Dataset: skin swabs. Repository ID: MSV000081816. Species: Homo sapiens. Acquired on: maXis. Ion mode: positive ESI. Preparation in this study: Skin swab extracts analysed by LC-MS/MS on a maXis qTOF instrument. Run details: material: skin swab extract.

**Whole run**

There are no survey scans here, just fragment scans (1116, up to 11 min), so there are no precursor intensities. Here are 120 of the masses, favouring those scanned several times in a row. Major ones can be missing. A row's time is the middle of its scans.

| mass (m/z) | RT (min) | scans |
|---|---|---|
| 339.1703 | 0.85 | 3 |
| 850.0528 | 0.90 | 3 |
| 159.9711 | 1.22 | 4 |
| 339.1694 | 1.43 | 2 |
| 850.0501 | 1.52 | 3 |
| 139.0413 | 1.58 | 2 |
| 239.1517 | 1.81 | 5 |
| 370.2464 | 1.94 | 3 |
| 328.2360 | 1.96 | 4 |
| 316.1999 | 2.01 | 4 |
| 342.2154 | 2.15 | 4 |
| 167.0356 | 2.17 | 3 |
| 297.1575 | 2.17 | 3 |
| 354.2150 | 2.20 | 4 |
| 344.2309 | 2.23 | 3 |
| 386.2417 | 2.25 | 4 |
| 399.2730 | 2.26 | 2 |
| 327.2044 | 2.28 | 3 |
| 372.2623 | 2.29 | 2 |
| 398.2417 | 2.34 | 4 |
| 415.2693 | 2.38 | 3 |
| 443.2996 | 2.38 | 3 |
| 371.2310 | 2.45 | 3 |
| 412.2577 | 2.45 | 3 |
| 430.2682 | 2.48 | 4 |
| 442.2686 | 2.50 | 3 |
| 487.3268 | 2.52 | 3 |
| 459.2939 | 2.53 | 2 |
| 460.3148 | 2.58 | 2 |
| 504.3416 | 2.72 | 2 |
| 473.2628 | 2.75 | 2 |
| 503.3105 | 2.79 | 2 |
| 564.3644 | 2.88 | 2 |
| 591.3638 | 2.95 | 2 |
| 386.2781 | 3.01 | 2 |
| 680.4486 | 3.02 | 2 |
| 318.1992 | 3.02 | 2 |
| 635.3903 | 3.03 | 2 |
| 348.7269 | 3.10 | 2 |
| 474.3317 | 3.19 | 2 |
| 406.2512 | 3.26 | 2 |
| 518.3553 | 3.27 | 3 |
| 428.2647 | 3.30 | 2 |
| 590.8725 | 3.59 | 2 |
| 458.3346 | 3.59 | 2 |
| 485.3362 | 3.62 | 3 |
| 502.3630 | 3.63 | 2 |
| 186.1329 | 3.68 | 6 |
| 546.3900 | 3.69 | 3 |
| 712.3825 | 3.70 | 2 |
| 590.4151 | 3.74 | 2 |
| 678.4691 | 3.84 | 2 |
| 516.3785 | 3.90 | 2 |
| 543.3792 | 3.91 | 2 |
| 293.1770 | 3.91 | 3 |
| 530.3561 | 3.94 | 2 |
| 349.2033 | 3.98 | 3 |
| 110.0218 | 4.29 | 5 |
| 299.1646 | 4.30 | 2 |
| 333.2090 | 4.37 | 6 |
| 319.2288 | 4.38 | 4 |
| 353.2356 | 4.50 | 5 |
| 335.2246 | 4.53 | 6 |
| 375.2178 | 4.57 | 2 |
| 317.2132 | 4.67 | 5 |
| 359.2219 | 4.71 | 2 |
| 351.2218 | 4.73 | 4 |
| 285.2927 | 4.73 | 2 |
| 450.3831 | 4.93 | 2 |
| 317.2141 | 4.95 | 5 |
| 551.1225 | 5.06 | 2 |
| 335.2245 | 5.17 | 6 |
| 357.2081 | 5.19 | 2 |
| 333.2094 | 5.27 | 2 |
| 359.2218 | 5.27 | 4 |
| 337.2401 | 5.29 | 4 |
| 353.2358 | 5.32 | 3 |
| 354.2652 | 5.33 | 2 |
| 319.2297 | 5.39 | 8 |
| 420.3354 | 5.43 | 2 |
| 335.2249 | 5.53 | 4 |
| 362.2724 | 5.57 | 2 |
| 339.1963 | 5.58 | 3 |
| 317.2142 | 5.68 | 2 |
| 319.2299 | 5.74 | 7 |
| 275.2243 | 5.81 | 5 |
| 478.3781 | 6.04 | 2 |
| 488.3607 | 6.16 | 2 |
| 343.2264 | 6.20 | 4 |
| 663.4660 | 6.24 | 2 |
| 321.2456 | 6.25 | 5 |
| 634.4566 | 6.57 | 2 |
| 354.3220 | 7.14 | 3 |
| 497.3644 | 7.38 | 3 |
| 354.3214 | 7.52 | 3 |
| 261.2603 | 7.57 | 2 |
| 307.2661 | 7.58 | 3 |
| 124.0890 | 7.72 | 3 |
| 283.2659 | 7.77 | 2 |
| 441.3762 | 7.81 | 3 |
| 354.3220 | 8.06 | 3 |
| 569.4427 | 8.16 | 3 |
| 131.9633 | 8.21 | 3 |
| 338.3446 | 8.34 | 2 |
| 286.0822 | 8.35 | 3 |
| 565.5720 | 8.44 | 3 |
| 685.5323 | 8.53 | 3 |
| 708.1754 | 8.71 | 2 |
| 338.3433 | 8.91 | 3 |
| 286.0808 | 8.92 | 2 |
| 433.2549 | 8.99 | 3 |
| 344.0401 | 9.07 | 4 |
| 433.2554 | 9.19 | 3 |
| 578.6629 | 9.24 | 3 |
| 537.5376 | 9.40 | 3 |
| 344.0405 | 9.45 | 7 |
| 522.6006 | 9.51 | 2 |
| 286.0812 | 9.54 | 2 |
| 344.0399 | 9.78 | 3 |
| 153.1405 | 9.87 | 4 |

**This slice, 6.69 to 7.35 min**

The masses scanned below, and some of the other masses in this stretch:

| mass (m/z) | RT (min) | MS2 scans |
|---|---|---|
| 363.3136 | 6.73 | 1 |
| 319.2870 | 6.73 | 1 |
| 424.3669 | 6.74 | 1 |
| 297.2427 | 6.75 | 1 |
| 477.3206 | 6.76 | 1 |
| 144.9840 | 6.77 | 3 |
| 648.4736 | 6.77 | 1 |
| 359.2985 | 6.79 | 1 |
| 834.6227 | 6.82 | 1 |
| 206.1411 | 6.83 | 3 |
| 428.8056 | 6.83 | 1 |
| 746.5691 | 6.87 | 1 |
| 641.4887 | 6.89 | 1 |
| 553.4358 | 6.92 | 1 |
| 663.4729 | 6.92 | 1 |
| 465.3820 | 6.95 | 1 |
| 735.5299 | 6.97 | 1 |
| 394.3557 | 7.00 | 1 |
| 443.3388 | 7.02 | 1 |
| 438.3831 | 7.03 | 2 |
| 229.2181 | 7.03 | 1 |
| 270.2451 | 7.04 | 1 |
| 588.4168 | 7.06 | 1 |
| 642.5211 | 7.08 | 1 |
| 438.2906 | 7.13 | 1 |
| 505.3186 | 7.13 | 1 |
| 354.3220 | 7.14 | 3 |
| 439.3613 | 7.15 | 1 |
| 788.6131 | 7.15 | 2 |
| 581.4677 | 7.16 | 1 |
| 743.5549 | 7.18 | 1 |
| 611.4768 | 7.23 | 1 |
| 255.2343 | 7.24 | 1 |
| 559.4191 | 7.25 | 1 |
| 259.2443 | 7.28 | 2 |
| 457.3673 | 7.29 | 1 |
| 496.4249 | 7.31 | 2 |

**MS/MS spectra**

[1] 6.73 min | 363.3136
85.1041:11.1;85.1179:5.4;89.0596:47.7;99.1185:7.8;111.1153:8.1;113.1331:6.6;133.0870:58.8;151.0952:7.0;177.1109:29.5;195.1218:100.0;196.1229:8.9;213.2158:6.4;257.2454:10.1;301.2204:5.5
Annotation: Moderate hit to 3,6,9,12-Tetraoxatetracosan-1-ol, CCCCCCCCCCCCOCCOCCOCCOCCO; C20H42O5 as [M+H]+. The formula is firmer than the structure. Chain, branch and double-bond positions are not determined.
Annotated peaks:
257.2454 C16H33O2+ (C4H10O3 lost)
195.1218 C8H19O5+ (C12H24 lost)
151.0952 C6H15O4+

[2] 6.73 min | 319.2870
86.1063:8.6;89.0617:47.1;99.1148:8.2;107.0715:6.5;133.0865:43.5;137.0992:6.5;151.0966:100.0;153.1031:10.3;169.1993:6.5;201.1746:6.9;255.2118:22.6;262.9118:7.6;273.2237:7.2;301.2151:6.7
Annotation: C18H39O4+; most likely C18H38O4 as [M+H]+. No structure assigned. Likely class: Organooxygen compounds.
Annotated peaks:
151.0966 C6H15O4+ (C12H24 lost)
107.0715 C4H11O3+
99.1148 C7H15+

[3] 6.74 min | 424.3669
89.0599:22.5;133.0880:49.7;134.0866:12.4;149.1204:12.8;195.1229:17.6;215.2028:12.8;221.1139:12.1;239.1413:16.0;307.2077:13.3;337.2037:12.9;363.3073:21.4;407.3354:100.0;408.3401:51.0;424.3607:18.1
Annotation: Ion formula probably C22H50NO6+. Another ion of the same compound would help confirm this.
Annotated peaks:
424.3607 precursor
407.3354 C22H47O6+ (NH3 lost)
363.3073 C20H43O5+ (C2H7NO lost)
215.2028 C13H27O2+
195.1229 C8H19O5+

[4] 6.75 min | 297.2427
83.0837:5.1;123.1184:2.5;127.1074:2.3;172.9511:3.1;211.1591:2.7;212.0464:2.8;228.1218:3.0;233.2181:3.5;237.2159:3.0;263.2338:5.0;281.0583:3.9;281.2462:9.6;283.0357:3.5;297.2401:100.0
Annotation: Ion formula probably C16H34NaO3+. Another ion of the same compound would help confirm this.

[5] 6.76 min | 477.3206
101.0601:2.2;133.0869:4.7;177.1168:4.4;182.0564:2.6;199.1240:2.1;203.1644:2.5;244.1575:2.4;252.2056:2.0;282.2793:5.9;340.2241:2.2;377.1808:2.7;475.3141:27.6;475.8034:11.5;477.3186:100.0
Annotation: No confident formula. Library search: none.

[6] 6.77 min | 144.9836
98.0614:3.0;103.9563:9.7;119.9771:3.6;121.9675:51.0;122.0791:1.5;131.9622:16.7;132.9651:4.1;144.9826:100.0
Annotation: Ion formula probably C5H2N2NaS+. A better scan would help confirm this.

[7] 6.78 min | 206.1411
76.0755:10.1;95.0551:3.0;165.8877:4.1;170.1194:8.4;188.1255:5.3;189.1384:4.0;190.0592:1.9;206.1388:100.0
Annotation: C9H20NO4+; most likely C9H19NO4 as [M+H]+. No structure assigned.
Annotated peaks:
206.1388 precursor
170.1194 C9H16NO2+ (2 H2O lost)
76.0755 C3H10NO+ (C6H10O3 lost)
Structure candidates for C9H19NO4 [M+H]+, most likely first:
Dexpanthenol, CC(C)(CO)C(O)C(=O)NCCCO (12%)
something else (88%)

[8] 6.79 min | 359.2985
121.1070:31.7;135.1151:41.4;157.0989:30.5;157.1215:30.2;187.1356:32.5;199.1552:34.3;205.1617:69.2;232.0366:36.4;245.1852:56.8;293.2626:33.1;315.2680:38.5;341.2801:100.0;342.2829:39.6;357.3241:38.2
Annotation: The ion is C24H39O2+. A better scan would help confirm this. Much of the strong signal is not assigned to this ion.

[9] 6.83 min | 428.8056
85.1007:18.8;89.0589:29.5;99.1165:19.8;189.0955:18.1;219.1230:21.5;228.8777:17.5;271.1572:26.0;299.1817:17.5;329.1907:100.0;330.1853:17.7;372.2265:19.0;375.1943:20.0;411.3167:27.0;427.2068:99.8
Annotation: Low-mass fragments fit 99.1165 C7H15+, 89.0589 C4H9O2+, 85.1007 C6H13+. Commonly read as 89.0589 (polyethylene glycol unit), though other structures fit. No confident formula. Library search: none.

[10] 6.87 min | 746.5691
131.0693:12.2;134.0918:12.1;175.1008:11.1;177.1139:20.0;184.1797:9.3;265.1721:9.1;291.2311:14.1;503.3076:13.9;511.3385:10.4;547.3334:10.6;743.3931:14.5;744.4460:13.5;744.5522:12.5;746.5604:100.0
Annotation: Ion formula probably C37H80NO13+. A better scan would help confirm this.

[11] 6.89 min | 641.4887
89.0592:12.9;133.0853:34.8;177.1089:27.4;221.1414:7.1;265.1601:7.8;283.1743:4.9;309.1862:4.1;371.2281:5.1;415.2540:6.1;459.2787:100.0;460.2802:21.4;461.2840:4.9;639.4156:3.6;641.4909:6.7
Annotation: C33H69O11+; most likely C33H68O11 as [M+H]+. No structure assigned. Likely class: Organooxygen compounds.
Annotated peaks:
459.2787 C20H43O11+ (C13H26 lost)
415.2540 C18H39O10+
371.2281 C16H35O9+
309.1862 C21H25O2+
283.1743 C12H27O7+
265.1601 C19H21O+
133.0853 C6H13O3+
89.0592 C4H9O2+
Structure candidates for C33H68O11 [M+H]+, most likely first:
CCCCCCCCCCCC(C)OCCOCCOCCOCCOCCOCCOCCOCCOCCOCCO (24%)
C13-Alcohol-10-ethoxylate, CCCCCCCCCCCCCOCCOCCOCCOCCOCCOCCOCCOCCOCCOCCO (4%)
something else (72%)

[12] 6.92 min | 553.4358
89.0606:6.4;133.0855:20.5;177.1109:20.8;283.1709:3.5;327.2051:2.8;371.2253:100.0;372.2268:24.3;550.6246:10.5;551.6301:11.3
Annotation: Ion formula probably C29H61O9+. A better scan would help confirm this.
Annotated peaks:
371.2253 C16H35O9+ (C13H26 lost)
177.1109 C8H17O4+
133.0855 C6H13O3+
89.0606 C4H9O2+
Structure candidates for C29H60O9 [M+H]+, most likely first:
CCCCCCCCCCCCCOCCOCCOCCOCCOCCOCCOCCOCCO (23%)
CC(C)CCCCCCCCCCOCCOCCOCCOCCOCCOCCOCCOCCO (3%)
something else (74%)

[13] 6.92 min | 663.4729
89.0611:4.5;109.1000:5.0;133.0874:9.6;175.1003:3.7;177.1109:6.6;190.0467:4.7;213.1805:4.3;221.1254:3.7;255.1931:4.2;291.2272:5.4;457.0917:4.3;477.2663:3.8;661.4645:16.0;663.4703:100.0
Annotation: Elutes with scan 11, and the two masses fit one molecule, C33H68O11, as [M+H]+ there and [M+Na]+ here. The ion is then C33H68NaO11+.

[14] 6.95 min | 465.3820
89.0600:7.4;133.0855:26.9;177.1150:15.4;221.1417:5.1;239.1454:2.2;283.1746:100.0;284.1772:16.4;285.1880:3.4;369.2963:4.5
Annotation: C25H53O7+; most likely C25H52O7 as [M+H]+. No structure assigned.
Annotated peaks:
369.2963 C22H41O4+
283.1746 C12H27O7+ (C13H26 lost)
Structure candidates for C25H52O7 [M+H]+, most likely first:
CCCCCCCCCCCCCOCCOCCOCCOCCOCCOCCO (8%)
CCCCCCCCC(CCCC)OCCOCCOCCOCCOCCOCCO (4%)
CCCCCCCC(CCCCC)OCCOCCOCCOCCOCCOCCO (4%)
CCCCCCCCCCCC(C)OCCOCCOCCOCCOCCOCCO (in silico) (3%)
something else (81%)

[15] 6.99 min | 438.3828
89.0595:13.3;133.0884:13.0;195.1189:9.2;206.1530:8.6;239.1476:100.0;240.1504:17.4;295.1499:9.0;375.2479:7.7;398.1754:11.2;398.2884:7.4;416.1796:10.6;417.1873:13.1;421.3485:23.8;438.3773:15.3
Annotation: Ion formula probably C23H52NO6+. Another ion of the same compound would help confirm this.
Annotated peaks:
438.3773 precursor
421.3485 C23H49O6+ (NH3 lost)
239.1476 C10H23O6+ (C13H29N lost)
206.1530 C13H20NO+

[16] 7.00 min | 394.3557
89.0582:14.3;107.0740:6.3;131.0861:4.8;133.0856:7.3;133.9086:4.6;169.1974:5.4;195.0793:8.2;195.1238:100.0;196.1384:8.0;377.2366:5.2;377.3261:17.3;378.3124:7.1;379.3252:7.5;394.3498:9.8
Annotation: C21H48NO5+; most likely C21H44O5 as [M+NH4]+. No structure assigned. A better scan would help confirm this.
Annotated peaks:
394.3498 precursor
377.3261 C21H45O5+ (NH3 lost)
195.1238 C8H19O5+ (C13H29N lost)
131.0861 C10H11+
Structure candidates for C21H44O5 [M+NH4]+, most likely first:
2-[2-[2-(2-tridecoxyethoxy)ethoxy]ethoxy]ethanol, CCCCCCCCCCCCCOCCOCCOCCOCCO (19%)
2-[2-[2-[2-(11-methyldodecoxy)ethoxy]ethoxy]ethoxy]ethanol, CC(C)CCCCCCCCCCOCCOCCOCCOCCO (8%)
CCCCCCCCCC(C)CCOCCOCCOCCOCCO (in silico) (3%)
something else (70%)

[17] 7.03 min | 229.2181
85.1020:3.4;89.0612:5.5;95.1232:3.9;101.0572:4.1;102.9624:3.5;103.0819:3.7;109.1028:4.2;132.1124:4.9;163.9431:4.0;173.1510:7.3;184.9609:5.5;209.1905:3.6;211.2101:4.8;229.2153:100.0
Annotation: The ion is C14H29O2+. A better scan would help confirm this.

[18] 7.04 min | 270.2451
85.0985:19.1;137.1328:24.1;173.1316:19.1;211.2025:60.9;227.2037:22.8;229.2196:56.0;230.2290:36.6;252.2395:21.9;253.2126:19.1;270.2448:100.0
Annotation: Ion formula probably C16H32NO2+. A better scan would help confirm this. Much of the strong signal is not assigned to this ion.

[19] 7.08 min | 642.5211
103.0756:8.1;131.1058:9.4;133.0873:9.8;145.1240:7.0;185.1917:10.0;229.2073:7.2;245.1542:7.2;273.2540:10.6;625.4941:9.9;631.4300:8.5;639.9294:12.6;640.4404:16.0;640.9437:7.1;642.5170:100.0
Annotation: Mass differences fit NH3 to 625.4941. Low-mass fragments fit 145.1240 C8H17O2+. No confident formula. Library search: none.

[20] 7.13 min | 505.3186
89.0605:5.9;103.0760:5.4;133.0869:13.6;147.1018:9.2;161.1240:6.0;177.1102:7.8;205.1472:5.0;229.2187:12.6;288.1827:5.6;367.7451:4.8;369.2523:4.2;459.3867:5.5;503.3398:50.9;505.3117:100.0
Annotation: Low-mass fragments fit 89.0605 C4H9O2+. No confident formula. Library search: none.

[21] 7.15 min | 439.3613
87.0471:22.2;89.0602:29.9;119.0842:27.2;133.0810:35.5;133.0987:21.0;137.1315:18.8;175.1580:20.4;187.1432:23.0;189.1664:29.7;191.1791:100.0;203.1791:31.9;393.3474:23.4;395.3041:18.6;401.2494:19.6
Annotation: Ion formula probably C30H47O2+. A better scan would help confirm this. Much of the strong signal is not assigned to this ion.

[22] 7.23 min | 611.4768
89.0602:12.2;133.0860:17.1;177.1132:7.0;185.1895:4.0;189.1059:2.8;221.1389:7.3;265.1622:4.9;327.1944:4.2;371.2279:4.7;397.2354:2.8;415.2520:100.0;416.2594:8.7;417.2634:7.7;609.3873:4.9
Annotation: Ion formula probably C32H67O10+.
Annotated peaks:
415.2520 C18H39O10+ (C14H28 lost)
371.2279 C16H35O9+
265.1622 C12H25O6+
221.1389 C10H21O5+
177.1132 C8H17O4+
133.0860 C6H13O3+
89.0602 C4H9O2+
Structure candidates for C32H66O10 [M+H]+, most likely first:
CCCCCCCCCCCCCCOCCOCCOCCOCCOCCOCCOCCOCCOCCO (35%)
something else (65%)

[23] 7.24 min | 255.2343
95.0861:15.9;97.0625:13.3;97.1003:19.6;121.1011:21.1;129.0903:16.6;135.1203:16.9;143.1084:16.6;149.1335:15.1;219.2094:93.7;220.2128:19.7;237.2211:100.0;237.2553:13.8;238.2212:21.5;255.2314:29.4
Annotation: Ion formula probably C16H31O2+.
Annotated peaks:
255.2314 precursor
237.2211 C16H29O+ (H2O lost)
219.2094 C16H27+ (2 H2O lost)
129.0903 C7H13O2+ (C9H18 lost)
121.1011 C9H13+
97.1003 C7H13+ (C9H18O2 lost)
95.0861 C7H11+ (C9H20O2 lost)
Structure candidates for C16H30O2 [M+H]+, most likely first:
5-hexadecanolide, CCCCCCCCCCCC1CCCC(=O)O1 (8%)
5-Dodecyldihydro-2(3H)-furanone, CCCCCCCCCCCCC1CCC(=O)O1 (7%)
something else (85%)

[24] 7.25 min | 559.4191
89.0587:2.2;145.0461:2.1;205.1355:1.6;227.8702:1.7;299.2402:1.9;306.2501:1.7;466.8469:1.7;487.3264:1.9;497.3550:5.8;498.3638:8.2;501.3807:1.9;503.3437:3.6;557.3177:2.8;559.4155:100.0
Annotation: Low-mass fragments fit 89.0587 C4H9O2+. Commonly read as 89.0587 (polyethylene glycol unit), though other structures fit. No confident formula. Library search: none.

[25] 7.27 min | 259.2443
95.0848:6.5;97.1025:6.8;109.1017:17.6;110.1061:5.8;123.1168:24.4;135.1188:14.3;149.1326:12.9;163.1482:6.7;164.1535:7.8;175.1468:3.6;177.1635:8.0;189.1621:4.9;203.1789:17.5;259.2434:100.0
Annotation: The ion is C19H31+.
Annotated peaks:
259.2434 precursor
203.1789 C15H23+ (C4H8 lost)
189.1621 C14H21+ (C5H10 lost)
177.1635 C13H21+ (C6H10 lost)
175.1468 C13H19+ (C6H12 lost)
163.1482 C12H19+ (C7H12 lost)
149.1326 C11H17+ (C8H14 lost)
123.1168 C9H15+ (C10H16 lost)
109.1017 C8H13+ (C11H18 lost)
97.1025 C7H13+ (C12H18 lost)
95.0848 C7H11+ (C12H20 lost)

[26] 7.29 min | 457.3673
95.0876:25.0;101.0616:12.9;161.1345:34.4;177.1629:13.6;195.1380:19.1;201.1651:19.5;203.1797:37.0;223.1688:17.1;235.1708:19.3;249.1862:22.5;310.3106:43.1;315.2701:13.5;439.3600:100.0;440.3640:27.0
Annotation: The ion is C30H49O3+.
Annotated peaks:
439.3600 C30H47O2+ (H2O lost)
315.2701 C22H35O+ (C8H14O2 lost)
249.1862 C16H25O2+
235.1708 C15H23O2+
223.1688 C14H23O2+
203.1797 C15H23+
201.1651 C15H21+
195.1380 C12H19O2+
177.1629 C13H21+
Structure candidates for C30H48O3 [M+H]+, most likely first:
Isomangiferolic acid, CC(=CCCC(C)C1CCC2(C)C3CCC4C(C)(C)C(O)CCC45CC35CCC12C)C(=O)O (14%)
Soyasapogenol E, CC1(C)CC(=O)C2(C)CCC3(C)C(=CCC4C5(C)CCC(O)C(C)(CO)C5CCC43C)C2C1 (6%)
Ganoderique acid Z, CC(=CCCC(C)C1CCC2(C)C3=C(CCC12C)C1(C)CCC(O)C(C)(C)C1CC3)C(=O)O (5%)
Masticadienolic acid, CC(=CCCC(C)C1CCC2(C)C3=CCC4C(C)(C)C(O)CCC4(C)C3CCC12C)C(=O)O (5%)
something else (70%)

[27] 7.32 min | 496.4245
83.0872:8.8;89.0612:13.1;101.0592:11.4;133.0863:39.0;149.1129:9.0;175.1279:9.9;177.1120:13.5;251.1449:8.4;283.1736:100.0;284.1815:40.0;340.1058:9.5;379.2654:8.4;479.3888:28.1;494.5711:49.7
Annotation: C26H58NO7+; most likely C26H54O7 as [M+NH4]+. No structure assigned. A better scan would help confirm this.
Annotated peaks:
479.3888 C26H55O7+ (NH3 lost)
283.1736 C12H27O7+
101.0592 C5H9O2+
83.0872 C6H11+
Structure candidates for C26H54O7 [M+NH4]+, most likely first:
3,6,9,12,15,18-Hexaoxadotriacontan-1-ol, CCCCCCCCCCCCCCOCCOCCOCCOCCOCCOCCO (27%)
something else (73%)

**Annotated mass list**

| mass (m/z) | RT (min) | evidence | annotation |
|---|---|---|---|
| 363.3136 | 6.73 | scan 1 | tentatively 3,6,9,12-Tetraoxatetracosan-1-ol or an isomer, C20H42O5 [M+H]+, usually a lab contaminant |
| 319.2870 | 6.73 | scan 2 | probably C18H38O4 [M+H]+ |
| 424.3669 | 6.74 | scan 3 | tentatively C22H50NO6+ |
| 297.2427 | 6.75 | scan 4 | tentatively C16H34NaO3+ |
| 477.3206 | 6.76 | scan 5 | unknown |
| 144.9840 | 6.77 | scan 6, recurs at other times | tentatively C5H2N2NaS+ (perhaps background, or a peak's tail) |
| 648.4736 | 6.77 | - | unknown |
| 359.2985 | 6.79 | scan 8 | probably C24H39O2+ (the spectrum may be mixed) |
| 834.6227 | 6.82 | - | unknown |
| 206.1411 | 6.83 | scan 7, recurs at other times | probably C9H19NO4 [M+H]+ (perhaps background, or a peak's tail) |
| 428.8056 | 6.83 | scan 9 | unknown |
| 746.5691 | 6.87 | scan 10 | tentatively C37H80NO13+ |
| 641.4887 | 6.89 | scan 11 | probably C33H68O11 [M+H]+ |
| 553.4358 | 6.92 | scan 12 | tentatively C29H61O9+ |
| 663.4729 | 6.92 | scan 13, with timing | probably [M+Na]+ of the molecule that gives 641.4887 (C33H68O11) |
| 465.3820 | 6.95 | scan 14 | probably C25H52O7 [M+H]+ |
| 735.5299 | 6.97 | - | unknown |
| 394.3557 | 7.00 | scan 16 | probably C21H44O5 [M+NH4]+ |
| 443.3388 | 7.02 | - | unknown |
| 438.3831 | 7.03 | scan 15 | tentatively C23H52NO6+ |
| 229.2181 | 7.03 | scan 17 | probably C14H29O2+ |
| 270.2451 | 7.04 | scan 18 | tentatively C16H32NO2+ (the spectrum may be mixed) |
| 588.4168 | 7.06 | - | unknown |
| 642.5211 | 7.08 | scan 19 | unknown |
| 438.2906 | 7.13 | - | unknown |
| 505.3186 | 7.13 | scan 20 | unknown |
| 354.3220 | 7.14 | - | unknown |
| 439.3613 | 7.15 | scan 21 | tentatively C30H47O2+ (the spectrum may be mixed) |
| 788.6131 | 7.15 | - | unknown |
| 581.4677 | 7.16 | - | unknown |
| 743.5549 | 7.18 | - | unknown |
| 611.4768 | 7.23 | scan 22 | tentatively C32H67O10+ |
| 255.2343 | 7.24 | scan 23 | tentatively C16H31O2+ |
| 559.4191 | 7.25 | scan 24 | unknown |
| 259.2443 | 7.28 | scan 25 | C19H31+ |
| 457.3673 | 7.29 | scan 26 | C30H49O3+ |
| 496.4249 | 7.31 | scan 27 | probably C26H54O7 [M+NH4]+ |

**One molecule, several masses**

- At 6.89 min, 2 masses probably come from one molecule, C33H68O11: 641.4887 [M+H]+ and 663.4729 [M+Na]+.